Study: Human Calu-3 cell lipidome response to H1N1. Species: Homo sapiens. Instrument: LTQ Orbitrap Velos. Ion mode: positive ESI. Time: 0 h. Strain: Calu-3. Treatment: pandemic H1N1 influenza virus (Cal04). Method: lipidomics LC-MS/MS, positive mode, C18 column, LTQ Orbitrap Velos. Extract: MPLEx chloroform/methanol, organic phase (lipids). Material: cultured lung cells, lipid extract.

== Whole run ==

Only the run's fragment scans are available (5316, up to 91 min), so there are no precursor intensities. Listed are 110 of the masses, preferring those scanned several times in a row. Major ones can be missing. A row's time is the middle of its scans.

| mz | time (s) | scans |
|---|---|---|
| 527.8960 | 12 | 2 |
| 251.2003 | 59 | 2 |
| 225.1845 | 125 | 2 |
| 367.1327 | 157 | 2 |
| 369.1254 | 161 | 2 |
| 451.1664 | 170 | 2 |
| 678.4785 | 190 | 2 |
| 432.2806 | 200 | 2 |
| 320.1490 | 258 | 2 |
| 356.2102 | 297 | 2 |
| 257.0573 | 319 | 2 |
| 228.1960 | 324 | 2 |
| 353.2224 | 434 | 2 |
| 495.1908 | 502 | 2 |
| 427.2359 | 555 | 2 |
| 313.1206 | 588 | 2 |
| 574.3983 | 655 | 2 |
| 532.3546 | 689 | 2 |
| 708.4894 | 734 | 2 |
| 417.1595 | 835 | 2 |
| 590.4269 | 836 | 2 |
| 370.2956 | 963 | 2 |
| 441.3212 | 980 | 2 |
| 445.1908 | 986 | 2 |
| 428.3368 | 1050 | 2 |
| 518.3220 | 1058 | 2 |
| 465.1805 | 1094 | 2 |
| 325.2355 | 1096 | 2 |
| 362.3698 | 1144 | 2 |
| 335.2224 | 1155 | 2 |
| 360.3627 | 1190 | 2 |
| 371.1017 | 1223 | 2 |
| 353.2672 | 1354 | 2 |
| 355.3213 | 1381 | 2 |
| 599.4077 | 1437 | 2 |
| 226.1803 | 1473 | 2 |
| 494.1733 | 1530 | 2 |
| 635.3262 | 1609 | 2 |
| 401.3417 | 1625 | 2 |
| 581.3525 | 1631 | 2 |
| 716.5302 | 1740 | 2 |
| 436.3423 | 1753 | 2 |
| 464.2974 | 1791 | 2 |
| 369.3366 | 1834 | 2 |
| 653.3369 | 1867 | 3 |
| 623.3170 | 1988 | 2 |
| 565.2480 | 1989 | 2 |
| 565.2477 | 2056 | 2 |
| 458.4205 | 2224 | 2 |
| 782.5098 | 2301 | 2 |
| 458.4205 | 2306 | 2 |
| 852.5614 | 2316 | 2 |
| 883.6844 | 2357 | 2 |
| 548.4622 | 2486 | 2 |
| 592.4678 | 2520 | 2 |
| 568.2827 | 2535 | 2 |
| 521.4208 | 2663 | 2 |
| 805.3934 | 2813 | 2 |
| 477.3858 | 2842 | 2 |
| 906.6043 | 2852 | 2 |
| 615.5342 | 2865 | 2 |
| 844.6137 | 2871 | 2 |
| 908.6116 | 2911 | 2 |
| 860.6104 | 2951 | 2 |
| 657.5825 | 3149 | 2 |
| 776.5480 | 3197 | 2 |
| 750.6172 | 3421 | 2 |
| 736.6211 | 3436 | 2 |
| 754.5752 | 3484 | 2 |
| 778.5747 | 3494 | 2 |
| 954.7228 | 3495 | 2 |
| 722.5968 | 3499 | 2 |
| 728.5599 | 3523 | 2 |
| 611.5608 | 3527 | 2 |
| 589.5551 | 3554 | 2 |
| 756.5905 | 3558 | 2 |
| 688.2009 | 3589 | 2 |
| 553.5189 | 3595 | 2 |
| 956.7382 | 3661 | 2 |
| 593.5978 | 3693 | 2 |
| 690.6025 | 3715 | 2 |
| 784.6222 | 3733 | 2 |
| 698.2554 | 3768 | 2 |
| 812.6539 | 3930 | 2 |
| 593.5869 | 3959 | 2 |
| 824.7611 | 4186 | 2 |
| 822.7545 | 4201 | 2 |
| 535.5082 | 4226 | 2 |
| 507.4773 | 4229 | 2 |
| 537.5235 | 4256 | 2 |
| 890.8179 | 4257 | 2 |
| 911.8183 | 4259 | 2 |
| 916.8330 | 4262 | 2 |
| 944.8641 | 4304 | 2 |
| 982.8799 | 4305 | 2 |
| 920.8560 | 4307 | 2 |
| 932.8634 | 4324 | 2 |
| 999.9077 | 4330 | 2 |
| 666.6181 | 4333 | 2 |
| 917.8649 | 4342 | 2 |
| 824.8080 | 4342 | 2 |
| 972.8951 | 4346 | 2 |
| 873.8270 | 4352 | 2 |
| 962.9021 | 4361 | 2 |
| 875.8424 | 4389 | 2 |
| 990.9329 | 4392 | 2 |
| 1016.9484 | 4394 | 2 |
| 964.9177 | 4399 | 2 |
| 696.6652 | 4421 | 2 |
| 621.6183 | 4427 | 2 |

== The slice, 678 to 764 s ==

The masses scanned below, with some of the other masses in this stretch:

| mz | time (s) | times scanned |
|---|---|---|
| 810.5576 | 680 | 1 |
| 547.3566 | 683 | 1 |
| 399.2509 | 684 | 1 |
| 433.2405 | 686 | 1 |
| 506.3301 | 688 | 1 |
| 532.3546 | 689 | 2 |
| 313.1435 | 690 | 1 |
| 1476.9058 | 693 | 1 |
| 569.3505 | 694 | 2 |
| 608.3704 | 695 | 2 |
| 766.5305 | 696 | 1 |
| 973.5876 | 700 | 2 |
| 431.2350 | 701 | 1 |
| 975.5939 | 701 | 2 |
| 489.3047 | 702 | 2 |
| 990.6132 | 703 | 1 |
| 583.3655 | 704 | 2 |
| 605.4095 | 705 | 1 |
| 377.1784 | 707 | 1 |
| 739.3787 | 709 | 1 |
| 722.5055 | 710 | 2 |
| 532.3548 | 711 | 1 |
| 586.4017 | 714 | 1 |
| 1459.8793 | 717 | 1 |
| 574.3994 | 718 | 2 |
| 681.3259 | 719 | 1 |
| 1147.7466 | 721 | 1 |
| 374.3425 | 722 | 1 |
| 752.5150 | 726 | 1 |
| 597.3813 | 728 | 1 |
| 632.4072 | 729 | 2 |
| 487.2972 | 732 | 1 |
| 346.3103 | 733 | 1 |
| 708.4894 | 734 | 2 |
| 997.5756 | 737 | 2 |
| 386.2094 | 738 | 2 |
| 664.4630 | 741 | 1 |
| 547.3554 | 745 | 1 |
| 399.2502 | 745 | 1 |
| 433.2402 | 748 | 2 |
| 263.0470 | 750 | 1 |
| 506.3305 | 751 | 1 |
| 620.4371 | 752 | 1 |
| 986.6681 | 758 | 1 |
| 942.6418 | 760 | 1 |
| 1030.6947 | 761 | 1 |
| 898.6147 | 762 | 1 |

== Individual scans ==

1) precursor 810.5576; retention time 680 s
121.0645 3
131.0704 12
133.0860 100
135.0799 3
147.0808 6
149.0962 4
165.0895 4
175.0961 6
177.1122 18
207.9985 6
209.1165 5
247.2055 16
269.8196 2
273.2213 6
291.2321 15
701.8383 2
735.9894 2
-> [M+NH4]+ of C41H76O14; a weak lead is CCCCCCCCCc1ccc(OCCOCCOCCOCCOCCOCCOCCOCCOCCOCCOCCOCCOCCO)cc1 or something close to it. Confidence 0.52. Likely class: Phenol ethers.
Chance of each structure for C41H76O14 [M+NH4]+:
0.38 CCCCCCCCCc1ccc(OCCOCCOCCOCCOCCOCCOCCOCCOCCOCCOCCOCCOCCO)cc1
0.06 CCC(C)CCC(CC)c1ccc(OCCOCCOCCOCCOCCOCCOCCOCCOCCOCCOCCOCCOCCO)cc1
0.05 CCCCCCC(C)(C)c1ccc(OCCOCCOCCOCCOCCOCCOCCOCCOCCOCCOCCOCCOCCO)cc1
0.04 CCCCCC(C)(CC)c1ccc(OCCOCCOCCOCCOCCOCCOCCOCCOCCOCCOCCOCCOCCO)cc1
0.47 not listed
Peaks:
291.2321 C19H31O2+
273.2213 C19H29O+
247.2055 C17H27O+
209.1165 C12H17O3+
177.1122 C8H17O4+
175.0961 C8H15O4+
147.0808 C10H11O+
133.0860 C6H13O3+
131.0704 C6H11O3+

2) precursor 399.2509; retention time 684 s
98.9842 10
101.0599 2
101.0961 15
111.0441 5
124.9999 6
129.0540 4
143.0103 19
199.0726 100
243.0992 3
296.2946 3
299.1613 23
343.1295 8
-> Formula C18H39O7P, ion [M+H]+. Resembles Tri(butoxyethyl)phosphate (CCCCOCCOP(=O)(OCCOCCCC)OCCOCCCC) but not peak for peak; possibly an isomer. Compound class: Organic phosphoric acids and derivatives.
Peaks:
299.1613 C12H28O6P+
243.0992 C8H20O6P+
199.0726 C6H16O5P+
143.0103 C2H8O5P+
124.9999 C2H6O4P+
101.0961 C6H13O+
98.9842 H4O4P+

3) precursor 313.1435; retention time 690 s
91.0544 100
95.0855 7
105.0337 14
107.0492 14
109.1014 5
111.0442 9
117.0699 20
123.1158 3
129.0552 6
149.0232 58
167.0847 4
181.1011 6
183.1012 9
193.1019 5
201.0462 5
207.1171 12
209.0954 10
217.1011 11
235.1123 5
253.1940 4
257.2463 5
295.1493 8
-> Ion C19H21O4+, likely [M+H]+ of C19H20O4; structure open. Confidence 0.91. Likely class: Benzene and substituted derivatives.
Peaks:
235.1123 C17H15O+ loss of C2H6O3
217.1011 C17H13+
209.0954 C15H13O+
207.1171 C16H15+
193.1019 C15H13+
183.1012 C10H15O3+
181.1011 C14H13+
149.0232 C8H5O3+
129.0552 C6H9O3+
117.0699 C9H9+
111.0442 C6H7O2+
109.1014 C8H13+
107.0492 C7H7O+
105.0337 C7H5O+
95.0855 C7H11+
91.0544 C7H7+

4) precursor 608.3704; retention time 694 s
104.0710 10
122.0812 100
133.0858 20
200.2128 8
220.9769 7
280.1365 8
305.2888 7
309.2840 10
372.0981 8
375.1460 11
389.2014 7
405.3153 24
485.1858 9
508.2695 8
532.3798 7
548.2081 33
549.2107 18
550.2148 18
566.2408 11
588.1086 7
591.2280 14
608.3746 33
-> Fragments with one fitting formula: 133.0858 C6H13O3+, 122.0812 C4H12NO3+, 104.0710 C4H10NO2+. Possible markers: 133.0858 (polyethylene glycol unit).

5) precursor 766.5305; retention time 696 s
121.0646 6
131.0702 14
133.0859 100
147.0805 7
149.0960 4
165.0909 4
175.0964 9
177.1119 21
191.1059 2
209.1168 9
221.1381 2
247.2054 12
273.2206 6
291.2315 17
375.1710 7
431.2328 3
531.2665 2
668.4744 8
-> [M+NH4]+ of C39H72O13; a weak lead is CCCCCCCCCc1ccc(OCCOCCOCCOCCOCCOCCOCCOCCOCCOCCOCCOCCO)cc1 or something close to it. Confidence 0.52. Likely class: Phenol ethers.
Chance of each structure for C39H72O13 [M+NH4]+:
0.36 CCCCCCCCCc1ccc(OCCOCCOCCOCCOCCOCCOCCOCCOCCOCCOCCOCCO)cc1
0.04 CCC(C)CCC(CC)c1ccc(OCCOCCOCCOCCOCCOCCOCCOCCOCCOCCOCCOCCO)cc1
0.03 CCCCCCC(C)(C)c1ccc(OCCOCCOCCOCCOCCOCCOCCOCCOCCOCCOCCOCCO)cc1
0.57 not listed
Peaks:
668.4744 C37H66NO9+
291.2315 C19H31O2+
273.2206 C19H29O+
247.2054 C17H27O+
209.1168 C12H17O3+
177.1119 C8H17O4+
175.0964 C8H15O4+
165.0909 C10H13O2+
147.0805 C10H11O+
133.0859 C6H13O3+
131.0702 C6H11O3+
121.0646 C8H9O+

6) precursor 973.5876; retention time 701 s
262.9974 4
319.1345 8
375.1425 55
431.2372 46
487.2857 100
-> Ion formula probably C58H87O8P2+. This scan alone may not settle the call. Confidence 0.82.
Peaks:
487.2857 C32H39O4+
431.2372 C32H31O+

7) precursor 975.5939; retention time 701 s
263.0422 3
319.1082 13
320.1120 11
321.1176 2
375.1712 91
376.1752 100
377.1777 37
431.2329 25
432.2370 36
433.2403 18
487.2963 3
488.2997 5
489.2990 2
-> Ion formula probably C58H87O8P2+. The selected precursor is its M+2 isotope peak. Confidence 0.76.

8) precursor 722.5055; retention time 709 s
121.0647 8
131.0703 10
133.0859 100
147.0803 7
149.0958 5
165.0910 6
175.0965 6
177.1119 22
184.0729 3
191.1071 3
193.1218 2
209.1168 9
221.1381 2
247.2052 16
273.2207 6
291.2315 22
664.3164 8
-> [M+NH4]+ of C37H68O12; a weak lead is CCCCCCCCCc1ccc(OCCOCCOCCOCCOCCOCCOCCOCCOCCOCCOCCO)cc1 or something close to it. Confidence 0.53. Likely class: Phenol ethers.
Chance of each structure for C37H68O12 [M+NH4]+:
0.22 CCCCCCCCCc1ccc(OCCOCCOCCOCCOCCOCCOCCOCCOCCOCCOCCO)cc1
0.05 CCCCCCC(C)(C)c1ccc(OCCOCCOCCOCCOCCOCCOCCOCCOCCOCCOCCO)cc1
0.05 CCC(C)CCC(CC)c1ccc(OCCOCCOCCOCCOCCOCCOCCOCCOCCOCCOCCO)cc1
0.04 CCCCCC(C)(CC)c1ccc(OCCOCCOCCOCCOCCOCCOCCOCCOCCOCCOCCO)cc1
0.64 not listed
Peaks:
291.2315 C19H31O2+
273.2207 C19H29O+
247.2052 C17H27O+
209.1168 C12H17O3+
177.1119 C8H17O4+
175.0965 C8H15O4+
165.0910 C10H13O2+
149.0958 C10H13O+
147.0803 C10H11O+
133.0859 C6H13O3+
131.0703 C6H11O3+
121.0647 C8H9O+

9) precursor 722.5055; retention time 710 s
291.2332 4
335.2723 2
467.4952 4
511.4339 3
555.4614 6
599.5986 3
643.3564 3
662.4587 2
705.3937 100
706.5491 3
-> Composition C37H72NO12+; not identified further. This scan alone may not settle the call. Some main peaks are unassigned, so the spectrum may be mixed.

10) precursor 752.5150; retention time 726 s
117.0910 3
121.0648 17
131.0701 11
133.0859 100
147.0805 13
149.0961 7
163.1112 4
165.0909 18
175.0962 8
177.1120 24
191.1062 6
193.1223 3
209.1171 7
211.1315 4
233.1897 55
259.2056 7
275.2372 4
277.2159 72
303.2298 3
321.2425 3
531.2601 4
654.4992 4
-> [M+NH4]+ of C38H70O13; a weak lead is CC(C)(C)CC(C)(C)c1ccc(OCCOCCOCCOCCOCCOCCOCCOCCOCCOCCOCCOCCO)cc1 or something close to it. Confidence 0.51.
Chance of each structure for C38H70O13 [M+NH4]+:
0.42 CC(C)(C)CC(C)(C)c1ccc(OCCOCCOCCOCCOCCOCCOCCOCCOCCOCCOCCOCCO)cc1
0.17 CCCCCCCCc1ccc(OCCOCCOCCOCCOCCOCCOCCOCCOCCOCCOCCOCCO)cc1
0.41 not listed
Peaks:
277.2159 C18H29O2+
275.2372 C19H31O+
259.2056 C18H27O+
233.1897 C16H25O+
209.1171 C12H17O3+
191.1062 C12H15O2+
177.1120 C8H17O4+
175.0962 C8H15O4+
165.0909 C10H13O2+
149.0961 C10H13O+
147.0805 C10H11O+
133.0859 C6H13O3+
131.0701 C6H11O3+
121.0648 C8H9O+

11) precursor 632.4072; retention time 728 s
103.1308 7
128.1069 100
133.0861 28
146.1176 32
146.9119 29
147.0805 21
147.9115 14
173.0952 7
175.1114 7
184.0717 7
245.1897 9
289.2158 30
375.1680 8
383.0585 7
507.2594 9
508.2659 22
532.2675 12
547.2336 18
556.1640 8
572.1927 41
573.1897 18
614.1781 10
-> Fragments with one fitting formula: 146.1176 C7H16NO2+, 133.0861 C6H13O3+, 128.1069 C7H14NO+. Possible markers: 133.0861 (polyethylene glycol unit).

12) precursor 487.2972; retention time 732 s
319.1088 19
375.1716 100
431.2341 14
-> Ion C29H44O4P+, likely [M+H]+ of C29H43O4P; structure open. Confidence 0.94. Likely class: Organic phosphoric acids and derivatives.
Chance of each structure for C29H43O4P [M+H]+:
0.48 CC(C)(C)c1cc2c(c(C(C)(C)C)c1)OP(=O)(O)Oc1c(cc(C(C)(C)C)cc1C(C)(C)C)C2
0.04 CC(C)(C)c1ccc2c(C(C)(C)C)c1Cc1c(C(C)(C)C)ccc(c1C(C)(C)C)OP(=O)(O)O2
0.04 COP1(=O)Oc2c(cc(C(C)(C)C)cc2C(C)(C)C)-c2cc(C(C)(C)C)cc(C(C)(C)C)c2O1
0.04 CC(C)(C)c1cc2c(c(C(C)(C)C)c1)Cc1c(cc(C(C)(C)C)cc1C(C)(C)C)OP(=O)(O)O2
0.40 not listed
Peaks:
431.2341 C25H36O4P+ loss of C4H8
375.1716 C21H28O4P+
319.1088 C17H20O4P+

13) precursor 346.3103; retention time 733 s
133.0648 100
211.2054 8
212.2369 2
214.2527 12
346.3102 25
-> Composition C23H40NO+; not identified further. Confidence 0.99.
Peaks:
346.3102 precursor
214.2527 C14H32N+
211.2054 C14H27O+
133.0648 C9H9O+

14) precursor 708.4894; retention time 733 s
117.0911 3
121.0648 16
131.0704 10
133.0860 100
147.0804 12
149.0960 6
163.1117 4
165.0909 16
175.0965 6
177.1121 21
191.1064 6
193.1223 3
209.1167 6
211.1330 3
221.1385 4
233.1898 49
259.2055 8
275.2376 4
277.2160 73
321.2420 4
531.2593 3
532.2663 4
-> Ion C36H70NO12+, likely [M+NH4]+ of C36H66O12; structure open. Confidence 0.90.
Chance of each structure for C36H66O12 [M+NH4]+:
0.27 Octoxynol-11, CC(C)(C)CC(C)(C)c1ccc(OCCOCCOCCOCCOCCOCCOCCOCCOCCOCCOCCO)cc1
0.20 CCCCCCCCc1ccc(OCCOCCOCCOCCOCCOCCOCCOCCOCCOCCOCCO)cc1
0.53 not listed
Peaks:
321.2420 C20H33O3+
277.2160 C18H29O2+
259.2055 C18H27O+
233.1898 C16H25O+
209.1167 C12H17O3+
191.1064 C12H15O2+
177.1121 C8H17O4+
175.0965 C8H15O4+
165.0909 C10H13O2+
149.0960 C10H13O+
147.0804 C10H11O+
133.0860 C6H13O3+
131.0704 C6H11O3+
121.0648 C8H9O+

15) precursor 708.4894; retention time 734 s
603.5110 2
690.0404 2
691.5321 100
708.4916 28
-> Ion formula probably C36H70NO12+. This scan alone may not settle the call. Some main peaks are unassigned, so the spectrum may be mixed.

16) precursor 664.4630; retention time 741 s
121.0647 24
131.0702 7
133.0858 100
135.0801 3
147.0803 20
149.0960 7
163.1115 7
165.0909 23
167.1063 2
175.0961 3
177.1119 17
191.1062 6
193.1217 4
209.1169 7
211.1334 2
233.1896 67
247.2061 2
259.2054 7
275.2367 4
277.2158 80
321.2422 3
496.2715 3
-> Ion C34H66NO11+, likely [M+NH4]+ of C34H62O11; structure open. Confidence 0.97. Likely class: Benzene and substituted derivatives.
Chance of each structure for C34H62O11 [M+NH4]+:
0.47 Oxtoxynol-10, CC(C)(C)CC(C)(C)c1ccc(OCCOCCOCCOCCOCCOCCOCCOCCOCCOCCO)cc1
0.09 CCCCCCCCc1ccc(OCCOCCOCCOCCOCCOCCOCCOCCOCCOCCO)cc1
0.03 CCCCCC(C)(C)c1ccc(OCCOCCOCCOCCOCCOCCOCCOCCOCCOCCO)cc1
0.41 not listed
Peaks:
277.2158 C18H29O2+
259.2054 C18H27O+
233.1896 C16H25O+
209.1169 C12H17O3+
191.1062 C12H15O2+
177.1119 C8H17O4+
165.0909 C10H13O2+
163.1115 C11H15O+
149.0960 C10H13O+
147.0803 C10H11O+
133.0858 C6H13O3+
131.0702 C6H11O3+
121.0647 C8H9O+

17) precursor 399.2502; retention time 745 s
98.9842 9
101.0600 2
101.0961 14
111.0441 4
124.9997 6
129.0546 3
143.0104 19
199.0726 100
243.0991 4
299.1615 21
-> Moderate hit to Tri(butoxyethyl)phosphate, C(COCCCC)OP(=O)(OCCOCCCC)OCCOCCCC; C18H39O7P as [M+H]+. The formula is firmer than the structure. Belongs to Organic phosphoric acids and derivatives.
Peaks:
299.1615 C12H28O6P+
243.0991 C8H20O6P+
199.0726 C6H16O5P+
143.0104 C2H8O5P+
124.9997 C2H6O4P+
101.0961 C6H13O+
98.9842 H4O4P+

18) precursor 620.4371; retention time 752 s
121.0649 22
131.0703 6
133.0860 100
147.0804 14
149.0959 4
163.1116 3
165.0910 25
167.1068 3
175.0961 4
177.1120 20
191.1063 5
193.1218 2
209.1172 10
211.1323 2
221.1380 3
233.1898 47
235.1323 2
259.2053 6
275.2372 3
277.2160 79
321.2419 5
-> Ion C32H62NO10+, likely [M+NH4]+ of C32H58O10; structure open. Confidence 1.00. Likely class: Benzene and substituted derivatives.
Chance of each structure for C32H58O10 [M+NH4]+:
0.44 Igepal CA, CC(C)(C)CC(C)(C)c1ccc(OCCOCCOCCOCCOCCOCCOCCOCCOCCO)cc1
0.14 CCCCCCCCc1ccc(OCCOCCOCCOCCOCCOCCOCCOCCOCCO)cc1
0.42 not listed
Peaks:
321.2419 C20H33O3+
277.2160 C18H29O2+
259.2053 C18H27O+
233.1898 C16H25O+
209.1172 C12H17O3+
191.1063 C12H15O2+
177.1120 C8H17O4+
175.0961 C8H15O4+
165.0910 C10H13O2+
149.0959 C10H13O+
147.0804 C10H11O+
133.0860 C6H13O3+
131.0703 C6H11O3+
121.0649 C8H9O+

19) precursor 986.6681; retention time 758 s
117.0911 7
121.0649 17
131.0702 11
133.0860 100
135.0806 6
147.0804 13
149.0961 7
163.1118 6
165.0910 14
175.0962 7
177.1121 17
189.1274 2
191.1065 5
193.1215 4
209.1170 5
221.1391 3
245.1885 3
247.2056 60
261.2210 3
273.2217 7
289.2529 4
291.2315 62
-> Tentatively CCCCCCCCCc1ccc(OCCOCCOCCOCCOCCOCCOCCOCCOCCOCCOCCOCCOCCOCCOCCOCCOCCO)cc1 (C49H92O18, [M+NH4]+). Confidence 0.60.
Chance of each structure for C49H92O18 [M+NH4]+:
0.60 CCCCCCCCCc1ccc(OCCOCCOCCOCCOCCOCCOCCOCCOCCOCCOCCOCCOCCOCCOCCOCCOCCO)cc1
0.40 not listed
Peaks:
291.2315 C19H31O2+
289.2529 C20H33O+
273.2217 C19H29O+
247.2056 C17H27O+
209.1170 C12H17O3+
191.1065 C12H15O2+
177.1121 C8H17O4+
175.0962 C8H15O4+
165.0910 C10H13O2+
163.1118 C11H15O+
149.0961 C10H13O+
147.0804 C10H11O+
135.0806 C9H11O+
133.0860 C6H13O3+
131.0702 C6H11O3+
121.0649 C8H9O+
117.0911 C6H13O2+

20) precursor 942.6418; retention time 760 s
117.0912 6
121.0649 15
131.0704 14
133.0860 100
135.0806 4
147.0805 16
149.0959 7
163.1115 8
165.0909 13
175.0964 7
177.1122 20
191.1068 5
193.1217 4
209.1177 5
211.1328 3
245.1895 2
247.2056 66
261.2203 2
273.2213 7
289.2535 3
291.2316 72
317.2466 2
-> [M+NH4]+ of C47H88O17; a weak lead is CCCCCCCCCc1ccc(OCCOCCOCCOCCOCCOCCOCCOCCOCCOCCOCCOCCOCCOCCOCCOCCO)cc1 or something close to it. Confidence 0.51.
Chance of each structure for C47H88O17 [M+NH4]+:
0.10 CCCCCCCCCc1ccc(OCCOCCOCCOCCOCCOCCOCCOCCOCCOCCOCCOCCOCCOCCOCCOCCO)cc1
0.05 CCCCCC(C)(CC)c1ccc(OCCOCCOCCOCCOCCOCCOCCOCCOCCOCCOCCOCCOCCOCCOCCOCCO)cc1
0.04 CCCCCCC(C)(C)c1ccc(OCCOCCOCCOCCOCCOCCOCCOCCOCCOCCOCCOCCOCCOCCOCCOCCO)cc1
0.03 CCCC(C)(CC(C)C)c1ccc(OCCOCCOCCOCCOCCOCCOCCOCCOCCOCCOCCOCCOCCOCCOCCOCCO)cc1
0.78 not listed
Peaks:
291.2316 C19H31O2+
273.2213 C19H29O+
247.2056 C17H27O+
209.1177 C12H17O3+
193.1217 C12H17O2+
191.1068 C12H15O2+
177.1122 C8H17O4+
175.0964 C8H15O4+
165.0909 C10H13O2+
163.1115 C11H15O+
149.0959 C10H13O+
147.0805 C10H11O+
133.0860 C6H13O3+
131.0704 C6H11O3+
121.0649 C8H9O+
117.0912 C6H13O2+

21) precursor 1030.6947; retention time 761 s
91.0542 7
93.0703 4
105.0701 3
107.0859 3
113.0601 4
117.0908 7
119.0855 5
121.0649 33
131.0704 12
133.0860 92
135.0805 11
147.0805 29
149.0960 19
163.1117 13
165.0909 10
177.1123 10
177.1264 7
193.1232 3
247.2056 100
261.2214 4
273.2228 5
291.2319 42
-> Tentatively CCCCCCCCCc1ccc(OCCOCCOCCOCCOCCOCCOCCOCCOCCOCCOCCOCCOCCOCCOCCOCCOCCOCCO)cc1 (C51H96O19, [M+NH4]+). Confidence 0.67.
Chance of each structure for C51H96O19 [M+NH4]+:
0.67 CCCCCCCCCc1ccc(OCCOCCOCCOCCOCCOCCOCCOCCOCCOCCOCCOCCOCCOCCOCCOCCOCCOCCO)cc1
0.33 not listed
Peaks:
291.2319 C19H31O2+
247.2056 C17H27O+
177.1264 C12H17O+
177.1123 C8H17O4+
165.0909 C10H13O2+
163.1117 C11H15O+
149.0960 C10H13O+
147.0805 C10H11O+
135.0805 C9H11O+
133.0860 C6H13O3+
131.0704 C6H11O3+
121.0649 C8H9O+
119.0855 C9H11+
117.0908 C6H13O2+
91.0542 C7H7+

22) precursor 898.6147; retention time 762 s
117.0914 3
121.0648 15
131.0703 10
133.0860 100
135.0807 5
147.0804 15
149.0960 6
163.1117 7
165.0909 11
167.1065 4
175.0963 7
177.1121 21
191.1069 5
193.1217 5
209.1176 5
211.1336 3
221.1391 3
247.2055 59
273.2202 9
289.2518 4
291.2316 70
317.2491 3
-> [M+NH4]+ of C45H84O16; a weak lead is CCCCCCCCCc1ccc(OCCOCCOCCOCCOCCOCCOCCOCCOCCOCCOCCOCCOCCOCCOCCO)cc1 or something close to it. Confidence 0.52.
Chance of each structure for C45H84O16 [M+NH4]+:
0.13 CCCCCCCCCc1ccc(OCCOCCOCCOCCOCCOCCOCCOCCOCCOCCOCCOCCOCCOCCOCCO)cc1
0.04 CCCCCC(C)(CC)c1ccc(OCCOCCOCCOCCOCCOCCOCCOCCOCCOCCOCCOCCOCCOCCOCCO)cc1
0.83 not listed
Peaks:
291.2316 C19H31O2+
273.2202 C19H29O+
247.2055 C17H27O+
209.1176 C12H17O3+
193.1217 C12H17O2+
191.1069 C12H15O2+
177.1121 C8H17O4+
175.0963 C8H15O4+
165.0909 C10H13O2+
163.1117 C11H15O+
149.0960 C10H13O+
147.0804 C10H11O+
135.0807 C9H11O+
133.0860 C6H13O3+
131.0703 C6H11O3+
121.0648 C8H9O+

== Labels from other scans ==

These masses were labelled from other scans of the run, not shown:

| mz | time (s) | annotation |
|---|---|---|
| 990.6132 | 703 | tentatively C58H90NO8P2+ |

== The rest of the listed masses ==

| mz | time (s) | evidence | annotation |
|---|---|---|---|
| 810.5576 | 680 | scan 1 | tentatively CCCCCCCCCc1ccc(OCCOCCOCCOCCOCCOCCOCCOCCOCCOCCOCCOCCOCCO)cc1 or an isomer, C41H76O14 [M+NH4]+, usually a lab contaminant |
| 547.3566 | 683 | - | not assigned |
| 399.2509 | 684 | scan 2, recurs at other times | tentatively Tri(butoxyethyl)phosphate or an isomer, C18H39O7P [M+H]+, usually a lab contaminant (perhaps background, or a peak's tail) |
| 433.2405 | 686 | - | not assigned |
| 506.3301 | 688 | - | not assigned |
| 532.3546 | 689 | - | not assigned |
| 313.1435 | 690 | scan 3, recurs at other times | probably C19H20O4 [M+H]+ (perhaps background, or a peak's tail) |
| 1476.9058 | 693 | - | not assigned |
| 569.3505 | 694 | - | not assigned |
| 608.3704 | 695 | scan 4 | not assigned |
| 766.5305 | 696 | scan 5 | tentatively CCCCCCCCCc1ccc(OCCOCCOCCOCCOCCOCCOCCOCCOCCOCCOCCOCCO)cc1 or an isomer, C39H72O13 [M+NH4]+, usually a lab contaminant |
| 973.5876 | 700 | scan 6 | tentatively C58H87O8P2+ |
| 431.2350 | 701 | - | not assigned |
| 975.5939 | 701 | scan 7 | perhaps an isotope peak of C58H87O8P2+ |
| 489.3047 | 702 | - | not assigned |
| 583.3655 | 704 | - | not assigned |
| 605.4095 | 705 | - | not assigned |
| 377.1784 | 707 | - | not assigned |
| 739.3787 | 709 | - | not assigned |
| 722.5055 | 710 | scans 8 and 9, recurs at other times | tentatively CCCCCCCCCc1ccc(OCCOCCOCCOCCOCCOCCOCCOCCOCCOCCOCCO)cc1 or an isomer, C37H68O12 [M+NH4]+, usually a lab contaminant (perhaps background, or a peak's tail) |
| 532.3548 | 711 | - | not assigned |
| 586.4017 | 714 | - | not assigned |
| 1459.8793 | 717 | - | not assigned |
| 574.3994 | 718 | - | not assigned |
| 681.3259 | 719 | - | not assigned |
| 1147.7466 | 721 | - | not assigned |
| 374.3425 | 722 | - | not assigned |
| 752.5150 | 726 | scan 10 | tentatively CC(C)(C)CC(C)(C)c1ccc(OCCOCCOCCOCCOCCOCCOCCOCCOCCOCCOCCOCCO)cc1 or an isomer, C38H70O13 [M+NH4]+, usually a lab contaminant |
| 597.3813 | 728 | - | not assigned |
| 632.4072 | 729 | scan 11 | not assigned |
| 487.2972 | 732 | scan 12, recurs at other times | probably C29H43O4P [M+H]+ (perhaps background, or a peak's tail) |
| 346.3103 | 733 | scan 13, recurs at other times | C23H40NO+ (perhaps background, or a peak's tail) |
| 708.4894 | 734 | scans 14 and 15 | probably C36H66O12 [M+NH4]+ |
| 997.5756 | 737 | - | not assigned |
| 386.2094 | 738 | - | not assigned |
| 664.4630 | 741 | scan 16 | probably C34H62O11 [M+NH4]+ |
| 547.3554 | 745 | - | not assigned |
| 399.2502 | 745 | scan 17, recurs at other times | tentatively Tri(butoxyethyl)phosphate or an isomer, C18H39O7P [M+H]+, usually a lab contaminant (perhaps background, or a peak's tail) |
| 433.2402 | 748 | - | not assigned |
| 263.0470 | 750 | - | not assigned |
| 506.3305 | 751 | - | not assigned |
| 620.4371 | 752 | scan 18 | probably C32H58O10 [M+NH4]+ |
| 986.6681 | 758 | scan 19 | tentatively CCCCCCCCCc1ccc(OCCOCCOCCOCCOCCOCCOCCOCCOCCOCCOCCOCCOCCOCCOCCOCCOCCO)cc1, C49H92O18 [M+NH4]+, usually a lab contaminant |
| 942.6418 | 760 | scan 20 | tentatively CCCCCCCCCc1ccc(OCCOCCOCCOCCOCCOCCOCCOCCOCCOCCOCCOCCOCCOCCOCCOCCO)cc1 or an isomer, C47H88O17 [M+NH4]+, usually a lab contaminant |
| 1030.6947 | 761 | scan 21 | tentatively CCCCCCCCCc1ccc(OCCOCCOCCOCCOCCOCCOCCOCCOCCOCCOCCOCCOCCOCCOCCOCCOCCOCCO)cc1, C51H96O19 [M+NH4]+, usually a lab contaminant |
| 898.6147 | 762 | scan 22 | tentatively CCCCCCCCCc1ccc(OCCOCCOCCOCCOCCOCCOCCOCCOCCOCCOCCOCCOCCOCCOCCO)cc1 or an isomer, C45H84O16 [M+NH4]+, usually a lab contaminant |